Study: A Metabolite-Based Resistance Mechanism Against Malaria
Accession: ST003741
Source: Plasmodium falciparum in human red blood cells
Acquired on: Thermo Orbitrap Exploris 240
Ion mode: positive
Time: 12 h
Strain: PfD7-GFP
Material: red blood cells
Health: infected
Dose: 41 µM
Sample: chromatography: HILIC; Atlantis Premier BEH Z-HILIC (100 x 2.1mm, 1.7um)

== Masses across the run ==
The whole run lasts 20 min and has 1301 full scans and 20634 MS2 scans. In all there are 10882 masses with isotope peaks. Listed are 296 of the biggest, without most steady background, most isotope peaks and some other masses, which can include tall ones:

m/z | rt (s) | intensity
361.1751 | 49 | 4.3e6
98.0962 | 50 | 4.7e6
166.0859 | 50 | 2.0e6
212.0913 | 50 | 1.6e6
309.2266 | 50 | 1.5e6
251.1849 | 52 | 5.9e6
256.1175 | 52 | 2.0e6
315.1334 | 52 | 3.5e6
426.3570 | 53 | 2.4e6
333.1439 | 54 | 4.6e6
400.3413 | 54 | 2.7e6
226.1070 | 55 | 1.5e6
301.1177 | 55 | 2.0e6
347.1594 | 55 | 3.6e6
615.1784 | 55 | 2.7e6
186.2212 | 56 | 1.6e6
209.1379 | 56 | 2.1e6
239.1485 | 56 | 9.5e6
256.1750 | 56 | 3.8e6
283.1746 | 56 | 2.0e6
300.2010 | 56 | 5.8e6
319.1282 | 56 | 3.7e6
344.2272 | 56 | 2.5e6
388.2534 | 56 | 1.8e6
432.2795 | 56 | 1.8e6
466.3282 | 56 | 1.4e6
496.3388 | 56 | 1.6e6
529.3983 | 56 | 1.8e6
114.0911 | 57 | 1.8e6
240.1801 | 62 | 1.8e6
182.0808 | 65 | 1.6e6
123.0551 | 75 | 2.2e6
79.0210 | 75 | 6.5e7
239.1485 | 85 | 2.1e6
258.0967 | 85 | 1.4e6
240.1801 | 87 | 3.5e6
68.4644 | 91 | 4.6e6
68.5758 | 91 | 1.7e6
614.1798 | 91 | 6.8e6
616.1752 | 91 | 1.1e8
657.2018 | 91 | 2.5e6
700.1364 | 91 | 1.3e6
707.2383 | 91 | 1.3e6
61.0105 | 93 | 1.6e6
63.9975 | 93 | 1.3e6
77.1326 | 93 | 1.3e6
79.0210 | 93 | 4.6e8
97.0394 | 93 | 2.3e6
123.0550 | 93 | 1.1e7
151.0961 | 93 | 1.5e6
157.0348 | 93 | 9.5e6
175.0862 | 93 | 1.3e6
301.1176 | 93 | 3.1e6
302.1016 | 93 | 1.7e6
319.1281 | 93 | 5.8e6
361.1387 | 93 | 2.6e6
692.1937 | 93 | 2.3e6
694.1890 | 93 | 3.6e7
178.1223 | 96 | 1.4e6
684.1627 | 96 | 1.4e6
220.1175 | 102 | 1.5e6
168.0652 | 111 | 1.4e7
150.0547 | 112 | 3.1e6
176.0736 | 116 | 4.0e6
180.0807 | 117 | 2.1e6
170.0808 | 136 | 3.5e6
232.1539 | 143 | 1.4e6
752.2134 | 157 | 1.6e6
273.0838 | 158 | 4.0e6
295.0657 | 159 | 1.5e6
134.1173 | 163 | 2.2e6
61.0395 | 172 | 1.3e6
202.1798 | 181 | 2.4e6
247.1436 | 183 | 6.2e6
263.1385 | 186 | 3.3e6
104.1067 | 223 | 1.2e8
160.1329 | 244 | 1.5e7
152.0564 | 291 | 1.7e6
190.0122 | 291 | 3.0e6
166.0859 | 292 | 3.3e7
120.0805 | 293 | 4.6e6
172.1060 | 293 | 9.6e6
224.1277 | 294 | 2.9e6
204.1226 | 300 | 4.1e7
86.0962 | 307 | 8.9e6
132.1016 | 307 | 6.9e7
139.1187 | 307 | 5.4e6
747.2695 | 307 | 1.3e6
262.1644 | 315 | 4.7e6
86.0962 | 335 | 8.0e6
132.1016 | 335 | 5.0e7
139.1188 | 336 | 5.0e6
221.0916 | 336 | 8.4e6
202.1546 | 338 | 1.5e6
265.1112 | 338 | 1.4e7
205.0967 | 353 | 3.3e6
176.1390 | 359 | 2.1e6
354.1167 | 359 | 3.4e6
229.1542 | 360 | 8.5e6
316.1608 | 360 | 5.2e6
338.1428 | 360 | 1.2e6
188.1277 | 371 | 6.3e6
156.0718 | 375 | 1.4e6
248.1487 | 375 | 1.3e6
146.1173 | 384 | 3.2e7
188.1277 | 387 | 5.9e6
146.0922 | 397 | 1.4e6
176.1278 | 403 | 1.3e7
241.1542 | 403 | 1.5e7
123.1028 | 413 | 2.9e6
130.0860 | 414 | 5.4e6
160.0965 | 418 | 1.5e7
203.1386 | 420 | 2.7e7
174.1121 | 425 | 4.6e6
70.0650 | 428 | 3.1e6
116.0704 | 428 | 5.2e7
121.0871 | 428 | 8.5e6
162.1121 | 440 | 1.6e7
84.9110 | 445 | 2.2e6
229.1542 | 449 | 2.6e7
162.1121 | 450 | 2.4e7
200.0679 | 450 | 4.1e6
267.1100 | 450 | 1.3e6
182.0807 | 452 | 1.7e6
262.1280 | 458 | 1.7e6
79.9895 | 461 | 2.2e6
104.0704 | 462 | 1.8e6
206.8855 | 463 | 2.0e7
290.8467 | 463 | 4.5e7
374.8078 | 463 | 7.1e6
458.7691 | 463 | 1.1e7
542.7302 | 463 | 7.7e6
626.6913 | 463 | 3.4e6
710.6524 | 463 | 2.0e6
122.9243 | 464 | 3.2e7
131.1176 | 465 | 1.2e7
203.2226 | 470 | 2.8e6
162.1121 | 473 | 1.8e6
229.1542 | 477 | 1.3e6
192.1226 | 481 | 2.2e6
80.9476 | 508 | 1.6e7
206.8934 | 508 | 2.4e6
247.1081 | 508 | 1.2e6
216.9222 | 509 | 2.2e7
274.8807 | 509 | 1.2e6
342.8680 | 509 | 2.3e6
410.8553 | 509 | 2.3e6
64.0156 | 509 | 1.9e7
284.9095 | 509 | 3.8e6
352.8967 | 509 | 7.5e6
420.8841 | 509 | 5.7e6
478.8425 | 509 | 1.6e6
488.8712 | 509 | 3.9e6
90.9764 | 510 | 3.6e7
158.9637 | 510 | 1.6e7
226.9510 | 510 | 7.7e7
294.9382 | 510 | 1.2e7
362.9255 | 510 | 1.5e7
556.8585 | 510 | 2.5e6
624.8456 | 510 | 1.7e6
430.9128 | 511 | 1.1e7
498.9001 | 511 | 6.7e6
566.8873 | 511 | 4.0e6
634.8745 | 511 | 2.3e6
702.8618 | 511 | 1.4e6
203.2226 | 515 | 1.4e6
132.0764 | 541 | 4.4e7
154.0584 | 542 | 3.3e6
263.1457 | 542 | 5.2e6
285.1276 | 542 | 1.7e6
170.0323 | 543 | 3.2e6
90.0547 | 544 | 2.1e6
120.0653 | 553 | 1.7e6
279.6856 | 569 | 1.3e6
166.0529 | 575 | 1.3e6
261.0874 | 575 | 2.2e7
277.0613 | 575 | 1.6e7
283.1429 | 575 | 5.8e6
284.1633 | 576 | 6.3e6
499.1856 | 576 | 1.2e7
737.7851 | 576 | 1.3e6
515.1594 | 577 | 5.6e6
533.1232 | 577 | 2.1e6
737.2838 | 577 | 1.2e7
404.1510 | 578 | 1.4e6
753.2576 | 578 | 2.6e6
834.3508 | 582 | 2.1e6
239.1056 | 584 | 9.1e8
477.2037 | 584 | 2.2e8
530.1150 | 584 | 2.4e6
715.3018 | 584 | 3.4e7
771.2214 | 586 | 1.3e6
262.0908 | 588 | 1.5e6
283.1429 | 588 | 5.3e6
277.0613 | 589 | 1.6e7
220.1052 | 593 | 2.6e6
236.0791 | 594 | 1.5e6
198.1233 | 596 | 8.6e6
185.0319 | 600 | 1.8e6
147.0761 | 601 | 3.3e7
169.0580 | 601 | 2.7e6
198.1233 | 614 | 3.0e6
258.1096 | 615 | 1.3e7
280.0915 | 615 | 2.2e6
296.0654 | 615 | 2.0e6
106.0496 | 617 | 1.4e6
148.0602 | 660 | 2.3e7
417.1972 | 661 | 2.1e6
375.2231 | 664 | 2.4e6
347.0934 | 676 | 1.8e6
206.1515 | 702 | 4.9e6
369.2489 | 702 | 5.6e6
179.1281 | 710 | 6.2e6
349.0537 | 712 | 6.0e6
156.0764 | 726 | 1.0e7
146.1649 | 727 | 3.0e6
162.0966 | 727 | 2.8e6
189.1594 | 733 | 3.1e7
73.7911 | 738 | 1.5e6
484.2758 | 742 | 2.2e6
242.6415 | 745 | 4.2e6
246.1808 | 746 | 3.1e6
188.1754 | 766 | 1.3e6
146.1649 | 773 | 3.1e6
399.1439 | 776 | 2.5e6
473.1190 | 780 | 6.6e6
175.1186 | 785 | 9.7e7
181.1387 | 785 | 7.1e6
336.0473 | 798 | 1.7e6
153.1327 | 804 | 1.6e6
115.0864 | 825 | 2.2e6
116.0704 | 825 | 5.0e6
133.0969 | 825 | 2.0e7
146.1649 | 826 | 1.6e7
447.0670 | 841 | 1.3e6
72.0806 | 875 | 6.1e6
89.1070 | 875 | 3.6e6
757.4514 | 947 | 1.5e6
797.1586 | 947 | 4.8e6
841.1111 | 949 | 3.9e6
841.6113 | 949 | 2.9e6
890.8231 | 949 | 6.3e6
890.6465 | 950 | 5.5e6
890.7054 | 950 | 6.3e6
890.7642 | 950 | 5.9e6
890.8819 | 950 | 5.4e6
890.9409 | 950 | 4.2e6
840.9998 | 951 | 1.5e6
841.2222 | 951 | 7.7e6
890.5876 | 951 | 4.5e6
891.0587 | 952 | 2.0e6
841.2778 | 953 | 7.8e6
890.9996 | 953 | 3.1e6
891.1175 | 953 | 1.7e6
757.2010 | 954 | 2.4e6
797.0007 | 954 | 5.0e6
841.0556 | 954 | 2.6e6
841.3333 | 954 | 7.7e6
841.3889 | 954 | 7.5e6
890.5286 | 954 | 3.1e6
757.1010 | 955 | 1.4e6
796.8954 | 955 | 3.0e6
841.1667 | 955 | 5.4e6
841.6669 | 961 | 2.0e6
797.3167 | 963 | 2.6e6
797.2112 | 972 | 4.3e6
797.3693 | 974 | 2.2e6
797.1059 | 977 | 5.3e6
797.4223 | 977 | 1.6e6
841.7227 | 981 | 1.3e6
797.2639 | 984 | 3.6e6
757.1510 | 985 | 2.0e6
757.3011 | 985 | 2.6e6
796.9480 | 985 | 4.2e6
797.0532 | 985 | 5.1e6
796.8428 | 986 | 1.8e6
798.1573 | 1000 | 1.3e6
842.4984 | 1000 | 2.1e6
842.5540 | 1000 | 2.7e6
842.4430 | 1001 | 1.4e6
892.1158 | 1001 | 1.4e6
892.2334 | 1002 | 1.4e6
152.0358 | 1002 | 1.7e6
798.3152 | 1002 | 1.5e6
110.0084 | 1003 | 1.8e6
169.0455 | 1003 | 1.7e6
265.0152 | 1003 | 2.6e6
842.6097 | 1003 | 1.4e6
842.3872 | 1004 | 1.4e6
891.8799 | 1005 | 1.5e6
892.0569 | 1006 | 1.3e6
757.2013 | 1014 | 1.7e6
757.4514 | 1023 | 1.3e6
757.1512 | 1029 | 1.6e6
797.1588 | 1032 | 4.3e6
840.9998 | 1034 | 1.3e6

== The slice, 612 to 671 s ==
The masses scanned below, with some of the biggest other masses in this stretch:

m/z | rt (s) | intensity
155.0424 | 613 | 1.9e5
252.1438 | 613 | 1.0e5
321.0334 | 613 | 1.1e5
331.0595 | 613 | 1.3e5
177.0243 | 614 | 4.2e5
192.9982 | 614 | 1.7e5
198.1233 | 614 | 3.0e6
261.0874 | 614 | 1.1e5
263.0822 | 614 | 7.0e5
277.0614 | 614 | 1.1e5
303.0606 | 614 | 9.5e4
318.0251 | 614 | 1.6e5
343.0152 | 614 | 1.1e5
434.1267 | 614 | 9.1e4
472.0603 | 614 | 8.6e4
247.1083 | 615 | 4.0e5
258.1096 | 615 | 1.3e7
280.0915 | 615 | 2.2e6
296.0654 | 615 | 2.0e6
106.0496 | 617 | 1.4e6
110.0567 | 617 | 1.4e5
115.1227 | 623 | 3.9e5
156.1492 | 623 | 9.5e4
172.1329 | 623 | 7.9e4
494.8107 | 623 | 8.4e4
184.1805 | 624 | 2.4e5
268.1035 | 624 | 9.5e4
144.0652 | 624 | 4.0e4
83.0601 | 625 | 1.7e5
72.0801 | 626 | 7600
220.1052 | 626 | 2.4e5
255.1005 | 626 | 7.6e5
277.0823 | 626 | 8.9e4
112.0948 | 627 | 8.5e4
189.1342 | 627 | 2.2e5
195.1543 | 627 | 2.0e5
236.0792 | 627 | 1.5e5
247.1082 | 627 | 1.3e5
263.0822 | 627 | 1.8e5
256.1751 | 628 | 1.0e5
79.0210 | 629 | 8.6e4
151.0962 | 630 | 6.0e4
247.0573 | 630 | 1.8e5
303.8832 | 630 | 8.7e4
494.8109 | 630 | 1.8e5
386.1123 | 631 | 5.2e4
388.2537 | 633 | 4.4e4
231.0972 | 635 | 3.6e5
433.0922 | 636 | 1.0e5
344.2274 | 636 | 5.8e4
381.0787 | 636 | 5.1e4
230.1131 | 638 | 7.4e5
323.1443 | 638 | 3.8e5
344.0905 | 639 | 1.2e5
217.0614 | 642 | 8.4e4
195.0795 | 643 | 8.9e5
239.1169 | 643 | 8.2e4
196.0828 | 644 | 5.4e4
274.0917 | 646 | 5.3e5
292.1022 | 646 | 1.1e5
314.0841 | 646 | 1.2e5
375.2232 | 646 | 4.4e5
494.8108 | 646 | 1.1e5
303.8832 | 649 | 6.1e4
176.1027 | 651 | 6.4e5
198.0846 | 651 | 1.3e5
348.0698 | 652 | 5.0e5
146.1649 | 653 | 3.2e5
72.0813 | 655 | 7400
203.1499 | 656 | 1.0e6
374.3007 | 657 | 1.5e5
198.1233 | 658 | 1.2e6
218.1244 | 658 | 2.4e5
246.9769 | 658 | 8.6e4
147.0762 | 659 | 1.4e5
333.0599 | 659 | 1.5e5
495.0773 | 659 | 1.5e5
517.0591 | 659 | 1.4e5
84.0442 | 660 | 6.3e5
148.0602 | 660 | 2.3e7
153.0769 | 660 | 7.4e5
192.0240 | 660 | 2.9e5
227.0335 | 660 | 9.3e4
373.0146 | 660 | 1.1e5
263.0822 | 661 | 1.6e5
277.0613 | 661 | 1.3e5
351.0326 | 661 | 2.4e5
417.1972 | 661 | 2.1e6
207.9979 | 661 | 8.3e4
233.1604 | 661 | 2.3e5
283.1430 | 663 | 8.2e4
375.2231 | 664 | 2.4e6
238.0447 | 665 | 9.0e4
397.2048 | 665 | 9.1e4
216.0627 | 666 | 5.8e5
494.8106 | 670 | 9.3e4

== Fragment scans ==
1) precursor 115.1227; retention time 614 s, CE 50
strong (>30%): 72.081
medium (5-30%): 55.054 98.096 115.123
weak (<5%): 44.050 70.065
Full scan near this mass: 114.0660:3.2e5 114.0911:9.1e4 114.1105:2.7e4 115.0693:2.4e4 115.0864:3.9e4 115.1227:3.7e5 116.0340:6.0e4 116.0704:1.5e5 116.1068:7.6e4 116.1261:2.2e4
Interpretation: C6H15N2+; most likely C6H14N2 as [M+H]+. No structure assigned.
Chance of each structure for C6H14N2 [M+H]+:
2,4,5-trimethylimidazolidine, CC1NC(C)C(C)N1 0.05
2-methyl-1,3-diazepane, CC1NCCCCN1 0.04
N'-ethenylbutane-1,4-diamine, C=CNCCCCN 0.04
2-(aziridin-1-yl)-2-methylpropan-1-amine, CC(C)(CN)N1CC1 0.03
other 0.84
Annotated peaks:
115.123 precursor
98.096 C6H12N+ loss of NH3
72.081 C4H10N+ loss of C2H5N
70.065 C4H8N+ loss of C2H7N
55.054 C4H7+ loss of C2H8N2
44.050 C2H6N+ loss of C4H9N

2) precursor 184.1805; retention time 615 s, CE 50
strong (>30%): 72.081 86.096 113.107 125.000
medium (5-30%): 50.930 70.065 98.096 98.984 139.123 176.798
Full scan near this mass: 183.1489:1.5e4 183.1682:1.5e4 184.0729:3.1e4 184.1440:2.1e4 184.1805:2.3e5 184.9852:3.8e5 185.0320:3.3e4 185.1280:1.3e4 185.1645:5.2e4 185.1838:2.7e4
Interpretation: Composition C10H22N3+; not identified further.
Annotated peaks:
139.123 C8H15N2+ loss of C2H7N
113.107 C6H13N2+ loss of C4H9N
98.096 C6H12N+ loss of C4H10N2
86.096 C5H12N+ loss of C5H10N2
72.081 C4H10N+ loss of C6H12N2
70.065 C4H8N+ loss of C6H14N2

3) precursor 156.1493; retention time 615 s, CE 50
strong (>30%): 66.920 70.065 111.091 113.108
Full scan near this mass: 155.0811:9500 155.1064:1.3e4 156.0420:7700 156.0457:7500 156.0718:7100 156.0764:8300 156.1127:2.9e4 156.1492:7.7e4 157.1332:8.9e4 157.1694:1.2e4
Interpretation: Composition C8H18N3+; not identified further.
Annotated peaks:
113.108 C6H13N2+ loss of C2H5N
111.091 C6H11N2+ loss of C2H7N
70.065 C4H8N+ loss of C4H10N2

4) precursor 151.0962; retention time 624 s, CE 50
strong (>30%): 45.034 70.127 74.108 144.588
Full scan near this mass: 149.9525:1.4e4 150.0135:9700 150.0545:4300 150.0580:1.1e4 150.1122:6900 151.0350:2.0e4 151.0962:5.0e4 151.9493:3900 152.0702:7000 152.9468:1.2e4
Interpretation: Composition C6H15O4+; not identified further. This scan alone may not settle the call.

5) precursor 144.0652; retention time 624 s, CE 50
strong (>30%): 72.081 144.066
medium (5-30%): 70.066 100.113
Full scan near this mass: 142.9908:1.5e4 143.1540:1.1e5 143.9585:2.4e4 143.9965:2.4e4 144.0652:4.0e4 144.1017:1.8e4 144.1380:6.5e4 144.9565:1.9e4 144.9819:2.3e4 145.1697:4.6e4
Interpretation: C6H10NO3+; most likely C6H9NO3 as [M+H]+. No structure assigned. The spectrum may be mixed.
Chance of each structure for C6H9NO3 [M+H]+:
Trimethadione, CN1C(=O)OC(C)(C)C1=O 0.12
other 0.88
Annotated peaks:
144.066 precursor
72.081 C4H10N+ loss of C2O3

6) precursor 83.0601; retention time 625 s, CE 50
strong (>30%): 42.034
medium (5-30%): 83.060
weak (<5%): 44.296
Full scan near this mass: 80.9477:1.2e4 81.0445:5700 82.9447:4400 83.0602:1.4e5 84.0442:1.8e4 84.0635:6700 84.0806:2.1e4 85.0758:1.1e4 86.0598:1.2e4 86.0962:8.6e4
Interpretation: Composition C4H7N2+; not identified further. This scan alone may not settle the call.
Annotated peaks:
83.060 precursor
42.034 C2H4N+ loss of C2H3N

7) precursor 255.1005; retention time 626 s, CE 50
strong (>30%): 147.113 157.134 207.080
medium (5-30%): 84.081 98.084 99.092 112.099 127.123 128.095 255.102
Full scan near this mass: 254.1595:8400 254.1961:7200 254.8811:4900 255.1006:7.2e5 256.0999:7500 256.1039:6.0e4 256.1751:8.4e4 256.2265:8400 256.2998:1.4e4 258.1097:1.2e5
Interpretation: Ion formula probably C8H19N2O5S+.
Chance of each structure for C8H18N2O5S [M+H]+:
O=S(=O)(O)CC[N+]1([O-])CCN(CCO)CC1 (in silico) 0.16
other 0.84
Annotated peaks:
255.102 precursor
207.080 C7H15N2O3S+ loss of CH4O2
157.134 C8H17N2O+ loss of H2O4S
147.113 C6H15N2O2+ loss of C2H4O3S
127.123 C7H15N2+ loss of CH4O5S
99.092 C5H11N2+ loss of C3H8O5S
84.081 C5H10N+ loss of C3H9NO5S

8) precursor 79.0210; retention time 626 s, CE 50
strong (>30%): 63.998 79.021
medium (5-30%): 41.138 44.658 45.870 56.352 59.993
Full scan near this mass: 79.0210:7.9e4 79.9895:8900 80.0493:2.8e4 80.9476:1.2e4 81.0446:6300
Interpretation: Composition C2H7OS+; not identified further.

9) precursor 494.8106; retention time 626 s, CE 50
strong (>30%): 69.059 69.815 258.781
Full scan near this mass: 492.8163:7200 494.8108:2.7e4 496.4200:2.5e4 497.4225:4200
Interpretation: Reads as inorganic or metal-containing ion. This scan alone may not settle the call.

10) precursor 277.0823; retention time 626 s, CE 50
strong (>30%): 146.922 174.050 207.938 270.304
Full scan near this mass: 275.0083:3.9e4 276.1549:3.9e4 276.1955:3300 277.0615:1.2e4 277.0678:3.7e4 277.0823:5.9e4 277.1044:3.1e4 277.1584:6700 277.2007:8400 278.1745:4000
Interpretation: Ion formula probably C8H18N2NaO5S+. This ion alone may not settle the call. Much of the strong signal is not assigned to this ion. The spectrum may be mixed.

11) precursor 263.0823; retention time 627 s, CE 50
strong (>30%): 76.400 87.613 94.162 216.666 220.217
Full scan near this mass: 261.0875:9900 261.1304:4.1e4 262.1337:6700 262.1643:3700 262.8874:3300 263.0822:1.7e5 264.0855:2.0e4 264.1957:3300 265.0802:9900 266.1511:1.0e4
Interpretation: Ion formula probably C8H20KN2O3S+. This ion alone may not settle the call. Much of the strong signal is not assigned to this ion.

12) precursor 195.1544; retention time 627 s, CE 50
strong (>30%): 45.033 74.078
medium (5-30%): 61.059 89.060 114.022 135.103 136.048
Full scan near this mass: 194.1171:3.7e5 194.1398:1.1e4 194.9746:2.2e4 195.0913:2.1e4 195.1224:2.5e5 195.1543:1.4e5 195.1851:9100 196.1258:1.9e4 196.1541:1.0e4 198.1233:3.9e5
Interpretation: Unassigned. The spectrum may be mixed.

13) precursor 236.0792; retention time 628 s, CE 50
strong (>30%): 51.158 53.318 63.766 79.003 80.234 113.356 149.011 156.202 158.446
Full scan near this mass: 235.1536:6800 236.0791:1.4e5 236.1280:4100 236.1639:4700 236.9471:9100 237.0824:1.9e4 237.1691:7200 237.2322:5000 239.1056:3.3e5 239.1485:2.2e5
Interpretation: Composition C9H15KN3O2+; not identified further. This ion alone may not settle the call. Much of the strong signal is not assigned to this ion.

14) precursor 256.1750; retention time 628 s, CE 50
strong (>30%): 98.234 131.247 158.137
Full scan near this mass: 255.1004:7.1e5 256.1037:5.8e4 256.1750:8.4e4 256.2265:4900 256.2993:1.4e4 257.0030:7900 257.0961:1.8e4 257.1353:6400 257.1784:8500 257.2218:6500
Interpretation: Ion formula probably C10H26NO6+. This ion alone may not settle the call. Much of the strong signal is not assigned to this ion.

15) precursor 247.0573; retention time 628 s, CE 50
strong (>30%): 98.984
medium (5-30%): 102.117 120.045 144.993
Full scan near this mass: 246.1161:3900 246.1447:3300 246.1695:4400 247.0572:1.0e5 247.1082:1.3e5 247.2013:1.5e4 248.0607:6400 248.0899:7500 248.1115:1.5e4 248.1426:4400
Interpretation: C6H16O8P+; most likely C6H15O8P as [M+H]+. No structure assigned. The spectrum may be mixed.
Chance of each structure for C6H15O8P [M+H]+:
glycero-3-phospho-(1'-glycerol), O=P(O)(OCC(O)CO)OCC(O)CO 0.47
O=P(O)(OCC(O)CO)OC(CO)CO 0.07
other 0.46
Annotated peaks:
98.984 H4O4P+ loss of C6H12O4

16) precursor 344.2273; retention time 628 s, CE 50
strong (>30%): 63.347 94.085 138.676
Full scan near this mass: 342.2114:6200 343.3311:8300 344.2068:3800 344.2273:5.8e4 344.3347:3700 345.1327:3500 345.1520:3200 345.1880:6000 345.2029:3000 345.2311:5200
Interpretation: Ion formula probably C14H34NO8+. This scan alone may not settle the call. Much of the strong signal is not assigned to this ion.

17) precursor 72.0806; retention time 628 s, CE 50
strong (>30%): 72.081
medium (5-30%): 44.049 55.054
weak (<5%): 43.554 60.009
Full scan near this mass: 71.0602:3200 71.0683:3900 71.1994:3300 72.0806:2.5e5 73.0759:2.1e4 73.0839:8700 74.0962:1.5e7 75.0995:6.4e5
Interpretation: C4H10N+; most likely C4H9N as [M+H]+. No structure assigned.
Chance of each structure for C4H9N [M+H]+:
Pyrrolidine, C1CCNC1 0.18
other 0.82
Annotated peaks:
72.081 precursor
55.054 C4H7+ loss of NH3
44.049 C2H6N+ loss of C2H4

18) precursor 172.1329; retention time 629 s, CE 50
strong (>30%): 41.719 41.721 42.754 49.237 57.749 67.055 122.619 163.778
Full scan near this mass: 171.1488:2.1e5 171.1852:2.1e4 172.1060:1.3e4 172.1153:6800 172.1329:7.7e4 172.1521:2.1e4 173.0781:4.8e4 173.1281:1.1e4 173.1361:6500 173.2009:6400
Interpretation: Composition C9H18NO2+; not identified further. This scan alone may not settle the call. Much of the strong signal is not assigned to this ion.

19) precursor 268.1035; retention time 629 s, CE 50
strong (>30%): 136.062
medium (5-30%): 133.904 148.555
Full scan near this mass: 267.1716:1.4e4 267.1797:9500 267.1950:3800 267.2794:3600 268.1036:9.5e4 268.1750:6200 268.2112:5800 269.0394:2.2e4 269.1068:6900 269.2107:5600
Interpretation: Composition C10H14N5O4+; not identified further. This scan alone may not settle the call.
Chance of each structure for C10H13N5O4 [M+H]+:
2-(hydroxymethyl)-5-(2-imino-1H-purin-9-yl)oxolane-3,4-diol, N=c1nc2c(c[nH]1)ncn2C1OC(CO)C(O)C1O 0.14
Adenosine, Nc1ncnc2c1ncn2C1OC(CO)C(O)C1O 0.05
2-(6-aminopurin-9-yl)oxane-3,4,5-triol, Nc1ncnc2c1ncn2C1OCC(O)C(O)C1O 0.04
other 0.77
Annotated peaks:
136.062 C5H6N5+ loss of C5H8O4

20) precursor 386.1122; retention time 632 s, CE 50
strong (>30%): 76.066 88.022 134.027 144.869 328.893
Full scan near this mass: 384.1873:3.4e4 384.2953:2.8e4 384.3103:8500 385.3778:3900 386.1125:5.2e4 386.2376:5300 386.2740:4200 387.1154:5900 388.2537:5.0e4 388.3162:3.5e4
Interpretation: Likely NC(CCSCC1OC(n2cnc3c(O)ncnc32)C(O)C1O)C(=O)O (C14H19N5O6S, [M+H]+). Much of the strong signal is not assigned to this ion.

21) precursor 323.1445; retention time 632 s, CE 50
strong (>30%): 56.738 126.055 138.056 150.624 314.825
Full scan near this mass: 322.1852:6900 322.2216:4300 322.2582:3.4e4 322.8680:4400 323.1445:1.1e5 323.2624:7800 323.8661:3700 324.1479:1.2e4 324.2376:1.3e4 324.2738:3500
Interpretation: Tentatively 3-O-(N-acetyl-glucosaminyl)-threonine, CC(=O)NC1C(OC(C)C(N)C(=O)O)OC(CO)C(O)C1O (C12H22N2O8, [M+H]+). Much of the strong signal is not assigned to this ion.

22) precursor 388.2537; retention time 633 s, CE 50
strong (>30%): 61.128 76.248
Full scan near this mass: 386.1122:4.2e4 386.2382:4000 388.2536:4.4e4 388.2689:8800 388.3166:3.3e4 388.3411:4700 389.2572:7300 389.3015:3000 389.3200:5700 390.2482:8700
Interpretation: Ion formula probably C16H38NO9+. This scan alone may not settle the call. Much of the strong signal is not assigned to this ion. The spectrum may be mixed.

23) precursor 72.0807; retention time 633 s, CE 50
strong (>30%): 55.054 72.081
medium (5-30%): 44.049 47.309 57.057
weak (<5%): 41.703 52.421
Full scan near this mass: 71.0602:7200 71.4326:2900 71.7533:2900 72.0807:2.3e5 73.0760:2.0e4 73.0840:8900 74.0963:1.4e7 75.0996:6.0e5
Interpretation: C4H10N+; most likely C4H9N as [M+H]+. No structure assigned.
Chance of each structure:
Pyrrolidine, C1CCNC1 as [M+H]+ 0.21
1-amino-2-methylpropan-2-ol, CC(C)(O)CN as [M+H-H2O]+ 0.05
other 0.74
Annotated peaks:
72.081 precursor
55.054 C4H7+ loss of NH3
44.049 C2H6N+ loss of C2H4

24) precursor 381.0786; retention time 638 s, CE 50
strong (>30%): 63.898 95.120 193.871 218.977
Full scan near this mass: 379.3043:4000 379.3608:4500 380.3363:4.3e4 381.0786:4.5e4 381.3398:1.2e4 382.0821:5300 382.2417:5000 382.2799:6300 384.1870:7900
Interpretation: Reads as inorganic or metal-containing ion.

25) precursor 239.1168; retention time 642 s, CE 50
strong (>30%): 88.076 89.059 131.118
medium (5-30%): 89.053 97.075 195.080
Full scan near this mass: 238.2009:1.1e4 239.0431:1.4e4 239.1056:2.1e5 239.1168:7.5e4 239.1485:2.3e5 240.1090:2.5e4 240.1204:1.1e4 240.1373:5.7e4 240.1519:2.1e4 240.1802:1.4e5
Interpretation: By mass alone: 131.118 C6H15N2O+, 89.059 C4H9O2+, 88.076 C4H10NO+. Often a marker: 89.059 (polyethylene glycol unit); isomers are possible. The spectrum may be mixed.

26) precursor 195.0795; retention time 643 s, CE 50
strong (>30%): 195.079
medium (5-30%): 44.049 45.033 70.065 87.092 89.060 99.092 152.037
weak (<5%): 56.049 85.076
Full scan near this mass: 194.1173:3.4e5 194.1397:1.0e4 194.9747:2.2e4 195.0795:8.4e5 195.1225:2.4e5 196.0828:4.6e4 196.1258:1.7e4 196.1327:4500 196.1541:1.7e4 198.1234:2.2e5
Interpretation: Composition C6H15N2O3S+; not identified further. Likely class: Diazinanes.
Annotated peaks:
195.079 precursor
152.037 C4H10NO3S+ loss of C2H5N
99.092 C5H11N2+ loss of CH4O3S
89.060 C4H9O2+ loss of C2H6N2OS
87.092 C4H11N2+ loss of C2H4O3S
85.076 C4H9N2+ loss of C2H6O3S
70.065 C4H8N+ loss of C2H7NO3S
56.049 C3H6N+ loss of C3H9NO3S
45.033 C2H5O+ loss of C4H10N2O2S
44.049 C2H6N+ loss of C4H9NO3S

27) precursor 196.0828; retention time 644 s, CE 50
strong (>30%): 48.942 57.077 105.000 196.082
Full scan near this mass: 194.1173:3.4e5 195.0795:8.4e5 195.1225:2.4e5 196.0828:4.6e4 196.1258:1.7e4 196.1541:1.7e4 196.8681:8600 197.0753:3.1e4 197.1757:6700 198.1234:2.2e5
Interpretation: Composition C6H15N2O3S+; not identified further. The selected precursor is its M+1 isotope peak.

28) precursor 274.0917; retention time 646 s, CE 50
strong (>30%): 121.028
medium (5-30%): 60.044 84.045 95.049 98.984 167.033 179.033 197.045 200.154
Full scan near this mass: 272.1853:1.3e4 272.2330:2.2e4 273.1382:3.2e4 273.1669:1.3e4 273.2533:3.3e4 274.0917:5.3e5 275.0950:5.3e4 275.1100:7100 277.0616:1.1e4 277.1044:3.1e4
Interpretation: Composition C11H16NO7+; not identified further. Likely class: Carboxylic acids and derivatives.
Annotated peaks:
197.045 C9H9O5+ loss of C2H7NO2
179.033 C9H7O4+
167.033 C8H7O4+ loss of C3H9NO3
121.028 C7H5O2+ loss of C4H11NO5
95.049 C6H7O+ loss of C5H9NO6
84.045 C4H6NO+ loss of C7H10O6
60.044 C2H6NO+

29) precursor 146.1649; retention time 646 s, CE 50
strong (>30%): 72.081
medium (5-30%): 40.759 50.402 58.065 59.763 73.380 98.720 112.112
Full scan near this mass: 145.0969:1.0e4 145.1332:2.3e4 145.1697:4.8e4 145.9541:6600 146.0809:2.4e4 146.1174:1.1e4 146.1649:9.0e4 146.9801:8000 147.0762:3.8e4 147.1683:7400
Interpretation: Likely spermidine, NCCCCNCCCN or a close isomer (C7H19N3, [M+H]+). Likely class: Organonitrogen compounds.
Chance of each structure for C7H19N3 [M+H]+:
spermidine, NCCCCNCCCN 0.49
other 0.51
Annotated peaks:
72.081 C4H10N+ loss of C3H10N2
58.065 C3H8N+ loss of C4H12N2

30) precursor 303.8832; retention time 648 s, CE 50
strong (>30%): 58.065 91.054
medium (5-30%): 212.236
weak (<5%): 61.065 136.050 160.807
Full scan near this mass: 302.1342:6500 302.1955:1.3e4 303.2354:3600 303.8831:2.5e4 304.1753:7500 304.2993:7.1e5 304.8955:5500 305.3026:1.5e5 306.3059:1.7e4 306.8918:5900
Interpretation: By mass alone: 91.054 C7H7+, 58.065 C3H8N+. Often a marker: 91.054 (benzyl or tropylium); isomers are possible. The spectrum may be mixed.

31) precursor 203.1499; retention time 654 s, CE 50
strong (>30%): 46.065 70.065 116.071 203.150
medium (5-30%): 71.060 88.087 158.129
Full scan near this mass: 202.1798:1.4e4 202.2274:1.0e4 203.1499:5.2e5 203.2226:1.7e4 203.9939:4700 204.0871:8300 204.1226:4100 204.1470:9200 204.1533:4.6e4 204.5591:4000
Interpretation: C8H19N4O2+; most likely C8H18N4O2 as [M+H]+. No structure assigned. Likely class: Carboxylic acids and derivatives.
Annotated peaks:
203.150 precursor
158.129 C7H16N3O+ loss of CH3NO
116.071 C5H10NO2+ loss of C3H9N3
88.087 C3H10N3+ loss of C5H9NO2
71.060 C3H7N2+ loss of C5H12N2O2
70.065 C4H8N+ loss of C4H11N3O2
46.065 C2H8N+ loss of C6H11N3O2

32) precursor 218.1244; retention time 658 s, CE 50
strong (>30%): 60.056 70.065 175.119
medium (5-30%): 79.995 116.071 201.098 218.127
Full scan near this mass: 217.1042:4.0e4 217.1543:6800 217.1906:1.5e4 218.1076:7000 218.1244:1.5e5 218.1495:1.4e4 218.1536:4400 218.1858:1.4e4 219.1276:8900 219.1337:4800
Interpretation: C7H16N5O3+; most likely C7H15N5O3 as [M+H]+. No structure assigned. Likely class: Carboxylic acids and derivatives.
Chance of each structure for C7H15N5O3 [M+H]+:
carbamoyl 2-amino-5-(diaminomethylideneamino)pentanoate, NC(=O)OC(=O)C(N)CCCN=C(N)N 0.13
NC(=O)NC(CCCN=C(N)N)C(=O)O 0.09
other 0.78
Annotated peaks:
218.127 precursor
201.098 C7H13N4O3+ loss of NH3
175.119 C6H15N4O2+ loss of HNCO
116.071 C5H10NO2+ loss of C2H6N4O
70.065 C4H8N+ loss of C3H8N4O3

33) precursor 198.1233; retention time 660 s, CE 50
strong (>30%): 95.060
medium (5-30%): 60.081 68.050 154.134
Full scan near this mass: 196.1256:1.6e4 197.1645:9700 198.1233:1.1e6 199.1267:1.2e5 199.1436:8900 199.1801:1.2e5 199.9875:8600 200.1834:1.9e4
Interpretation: Composition C9H16N3O2+; not identified further. Likely class: Carboxylic acids and derivatives.
Annotated peaks:
154.134 C8H16N3+ loss of CO2
95.060 C5H7N2+ loss of C4H9NO2
68.050 C4H6N+ loss of C5H10N2O2
60.081 C3H10N+ loss of C6H6N2O2

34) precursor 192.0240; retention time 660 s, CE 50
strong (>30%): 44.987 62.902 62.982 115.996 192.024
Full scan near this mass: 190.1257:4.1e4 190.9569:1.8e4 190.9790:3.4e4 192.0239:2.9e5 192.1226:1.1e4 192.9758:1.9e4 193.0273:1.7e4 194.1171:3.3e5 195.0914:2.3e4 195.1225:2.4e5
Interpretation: Reads as inorganic or metal-containing ion.

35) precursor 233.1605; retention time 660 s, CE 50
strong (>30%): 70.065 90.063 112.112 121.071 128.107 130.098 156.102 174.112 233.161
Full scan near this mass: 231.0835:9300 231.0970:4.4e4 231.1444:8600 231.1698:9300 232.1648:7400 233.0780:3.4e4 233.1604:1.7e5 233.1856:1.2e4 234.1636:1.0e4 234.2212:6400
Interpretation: C9H21N4O3+; most likely C9H20N4O3 as [M+H]+. No structure assigned. Likely class: Carboxylic acids and derivatives.
Chance of each structure for C9H20N4O3 [M+H]+:
CC(O)CNC(CCCN=C(N)N)C(=O)O (in silico) 0.16
other 0.84
Annotated peaks:
233.161 precursor
174.112 C8H16NO3+ loss of CH5N3
156.102 C8H14NO2+ loss of CH7N3O
130.098 C5H12N3O+ loss of C4H9NO2
128.107 C7H14NO+ loss of C2H7N3O2
112.112 C7H14N+ loss of C2H7N3O3
70.065 C4H8N+ loss of C5H13N3O3

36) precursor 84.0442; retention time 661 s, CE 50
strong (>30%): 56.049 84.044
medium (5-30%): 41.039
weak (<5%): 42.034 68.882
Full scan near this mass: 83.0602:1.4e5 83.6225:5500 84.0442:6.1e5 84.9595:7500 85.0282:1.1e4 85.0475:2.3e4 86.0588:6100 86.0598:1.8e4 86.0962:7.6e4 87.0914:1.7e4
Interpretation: Composition C4H6NO+; not identified further. May be an in-source fragment.
Annotated peaks:
84.044 precursor
56.049 C3H6N+ loss of CO
42.034 C2H4N+ loss of C2H2O
41.039 C3H5+ loss of HNCO

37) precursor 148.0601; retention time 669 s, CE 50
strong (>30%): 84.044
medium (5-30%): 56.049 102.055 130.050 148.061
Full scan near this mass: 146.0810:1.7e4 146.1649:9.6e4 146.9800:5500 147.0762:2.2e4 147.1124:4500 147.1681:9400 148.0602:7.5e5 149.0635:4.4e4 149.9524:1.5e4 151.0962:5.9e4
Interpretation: glutamic acid, C5H9NO4, [M+H]+, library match (level 2). SMILES NC(CCC(=O)O)C(=O)O. (Carboxylic acids and derivatives).
Annotated peaks:
148.061 precursor
130.050 C5H8NO3+ loss of H2O
102.055 C4H8NO2+ loss of CH2O2
84.044 C4H6NO+ loss of CH2O2 + H2O
56.049 C3H6N+ loss of C2H4O4

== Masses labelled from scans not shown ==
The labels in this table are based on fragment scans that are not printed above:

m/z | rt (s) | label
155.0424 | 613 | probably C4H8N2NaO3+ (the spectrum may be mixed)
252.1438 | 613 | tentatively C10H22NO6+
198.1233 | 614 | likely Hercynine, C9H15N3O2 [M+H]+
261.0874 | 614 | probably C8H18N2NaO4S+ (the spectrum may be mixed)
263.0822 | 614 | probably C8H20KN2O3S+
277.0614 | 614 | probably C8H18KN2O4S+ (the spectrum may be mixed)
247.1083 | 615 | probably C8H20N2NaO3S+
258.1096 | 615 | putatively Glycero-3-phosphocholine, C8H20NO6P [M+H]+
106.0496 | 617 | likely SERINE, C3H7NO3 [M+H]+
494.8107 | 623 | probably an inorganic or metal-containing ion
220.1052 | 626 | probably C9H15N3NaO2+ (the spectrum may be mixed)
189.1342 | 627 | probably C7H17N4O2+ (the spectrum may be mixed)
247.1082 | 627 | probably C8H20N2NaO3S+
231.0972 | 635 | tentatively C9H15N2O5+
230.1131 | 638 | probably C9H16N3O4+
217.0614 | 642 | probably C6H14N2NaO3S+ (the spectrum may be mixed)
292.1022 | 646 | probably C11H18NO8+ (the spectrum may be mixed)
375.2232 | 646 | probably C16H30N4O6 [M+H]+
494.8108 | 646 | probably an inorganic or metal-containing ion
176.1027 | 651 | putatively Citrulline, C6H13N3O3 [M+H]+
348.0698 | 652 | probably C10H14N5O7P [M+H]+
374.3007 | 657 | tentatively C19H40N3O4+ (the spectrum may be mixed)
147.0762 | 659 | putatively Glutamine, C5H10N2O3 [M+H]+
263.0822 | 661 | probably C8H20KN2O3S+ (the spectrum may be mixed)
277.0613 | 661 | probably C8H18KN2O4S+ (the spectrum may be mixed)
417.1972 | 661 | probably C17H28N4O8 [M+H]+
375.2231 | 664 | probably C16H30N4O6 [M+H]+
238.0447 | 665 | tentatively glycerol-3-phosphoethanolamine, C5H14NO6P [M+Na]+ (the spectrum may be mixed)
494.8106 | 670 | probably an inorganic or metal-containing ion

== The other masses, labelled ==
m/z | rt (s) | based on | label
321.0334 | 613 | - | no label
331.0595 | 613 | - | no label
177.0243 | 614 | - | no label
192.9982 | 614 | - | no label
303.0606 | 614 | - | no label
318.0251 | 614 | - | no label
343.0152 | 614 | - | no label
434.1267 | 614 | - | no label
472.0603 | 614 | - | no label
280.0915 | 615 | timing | probably [M+Na]+ of the molecule that gives 258.1096 (putatively Glycero-3-phosphocholine)
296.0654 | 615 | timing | probably [M+K]+ of the molecule that gives 258.1096 (putatively Glycero-3-phosphocholine)
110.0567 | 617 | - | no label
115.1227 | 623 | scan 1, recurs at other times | probably C6H14N2 [M+H]+ (perhaps background, or a peak's tail)
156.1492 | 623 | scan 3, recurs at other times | C8H18N3+ (perhaps background, or a peak's tail)
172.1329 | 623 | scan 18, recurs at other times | probably C9H18NO2+ (the spectrum may be mixed) (perhaps background, or a peak's tail)
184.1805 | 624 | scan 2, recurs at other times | C10H22N3+ (perhaps background, or a peak's tail)
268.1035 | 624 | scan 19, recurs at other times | probably C10H14N5O4+ (perhaps background, or a peak's tail)
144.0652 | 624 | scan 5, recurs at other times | probably C6H9NO3 [M+H]+ (the spectrum may be mixed) (perhaps background, or a peak's tail)
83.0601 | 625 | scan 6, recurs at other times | probably C4H7N2+ (perhaps background, or a peak's tail)
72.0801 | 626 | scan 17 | probably C4H9N [M+H]+
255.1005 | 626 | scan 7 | tentatively C8H19N2O5S+
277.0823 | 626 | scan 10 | tentatively C8H18N2NaO5S+ (the spectrum may be mixed)
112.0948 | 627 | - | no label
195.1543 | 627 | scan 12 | no label
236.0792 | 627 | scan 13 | probably C9H15KN3O2+ (the spectrum may be mixed)
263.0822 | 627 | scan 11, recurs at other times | tentatively C8H20KN2O3S+ (the spectrum may be mixed) (perhaps background, or a peak's tail)
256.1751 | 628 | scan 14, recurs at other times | tentatively C10H26NO6+ (the spectrum may be mixed) (perhaps background, or a peak's tail)
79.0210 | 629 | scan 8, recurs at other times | probably C2H7OS+ (perhaps background, or a peak's tail)
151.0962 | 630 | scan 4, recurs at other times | probably C6H15O4+ (perhaps background, or a peak's tail)
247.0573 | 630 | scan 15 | probably C6H15O8P [M+H]+ (the spectrum may be mixed)
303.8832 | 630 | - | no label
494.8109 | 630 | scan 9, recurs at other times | probably an inorganic or metal-containing ion (perhaps background, or a peak's tail)
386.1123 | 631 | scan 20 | likely NC(CCSCC1OC(n2cnc3c(O)ncnc32)C(O)C1O)C(=O)O, C14H19N5O6S [M+H]+ (the spectrum may be mixed)
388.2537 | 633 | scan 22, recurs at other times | tentatively C16H38NO9+ (the spectrum may be mixed) (perhaps background, or a peak's tail)
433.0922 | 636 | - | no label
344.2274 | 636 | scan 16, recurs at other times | tentatively C14H34NO8+ (the spectrum may be mixed) (perhaps background, or a peak's tail)
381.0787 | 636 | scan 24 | probably an inorganic or metal-containing ion
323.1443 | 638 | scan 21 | tentatively 3-O-(N-acetyl-glucosaminyl)-threonine, C12H22N2O8 [M+H]+ (the spectrum may be mixed)
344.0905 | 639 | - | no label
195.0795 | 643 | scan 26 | C6H15N2O3S+
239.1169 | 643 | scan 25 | no label
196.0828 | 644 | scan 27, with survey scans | probably an isotope peak of 195.0795
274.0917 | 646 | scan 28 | C11H16NO7+
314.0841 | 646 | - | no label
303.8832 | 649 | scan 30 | no label
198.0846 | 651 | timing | probably [M+Na]+ of the molecule that gives 176.1027 (putatively Citrulline)
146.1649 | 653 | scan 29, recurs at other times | likely spermidine or an isomer, C7H19N3 [M+H]+ (perhaps background, or a peak's tail)
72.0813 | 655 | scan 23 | probably C4H9N [M+H]+
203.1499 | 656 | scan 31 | probably C8H18N4O2 [M+H]+
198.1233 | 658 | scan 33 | C9H16N3O2+
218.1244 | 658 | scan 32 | probably C7H15N5O3 [M+H]+
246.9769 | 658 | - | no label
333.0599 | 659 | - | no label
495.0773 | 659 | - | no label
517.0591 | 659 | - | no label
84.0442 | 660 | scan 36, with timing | C4H6NO+, probably an in-source fragment of the molecule that gives 148.0602 (putatively glutamic acid)
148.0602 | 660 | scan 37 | putatively glutamic acid, C5H9NO4 [M+H]+
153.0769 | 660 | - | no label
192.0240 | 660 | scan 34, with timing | probably [M+2Na-H]+ of the molecule that gives 148.0602 (putatively glutamic acid)
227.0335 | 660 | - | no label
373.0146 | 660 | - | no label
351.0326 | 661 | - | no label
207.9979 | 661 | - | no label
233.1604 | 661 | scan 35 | probably C9H20N4O3 [M+H]+
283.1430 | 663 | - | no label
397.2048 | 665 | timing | probably [M+Na]+ of the molecule that gives 375.2231 (C16H30N4O6)
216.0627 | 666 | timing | probably [M+H]+ of the molecule that gives 238.0447 (tentatively glycerol-3-phosphoethanolamine)

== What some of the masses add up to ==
- At 615 s, 3 masses probably come from one molecule, putatively Glycero-3-phosphocholine (C8H20NO6P): 258.1096 [M+H]+, 280.0915 [M+Na]+ and 296.0654 [M+K]+.
- At 651 s, 2 masses probably come from one molecule, putatively Citrulline (C6H13N3O3): 176.1027 [M+H]+ and 198.0846 [M+Na]+.
- At 660 s, 3 masses probably come from one molecule, putatively glutamic acid (C5H9NO4): 148.0602 [M+H]+, 192.0240 [M+2Na-H]+ and 84.0442 fragment.
- At 664 s, 2 masses probably come from one molecule, C16H30N4O6: 375.2231 [M+H]+ and 397.2048 [M+Na]+.
- At 665 s, 2 masses probably come from one molecule, tentatively glycerol-3-phosphoethanolamine (C5H14NO6P): 238.0447 [M+Na]+ and 216.0627 [M+H]+.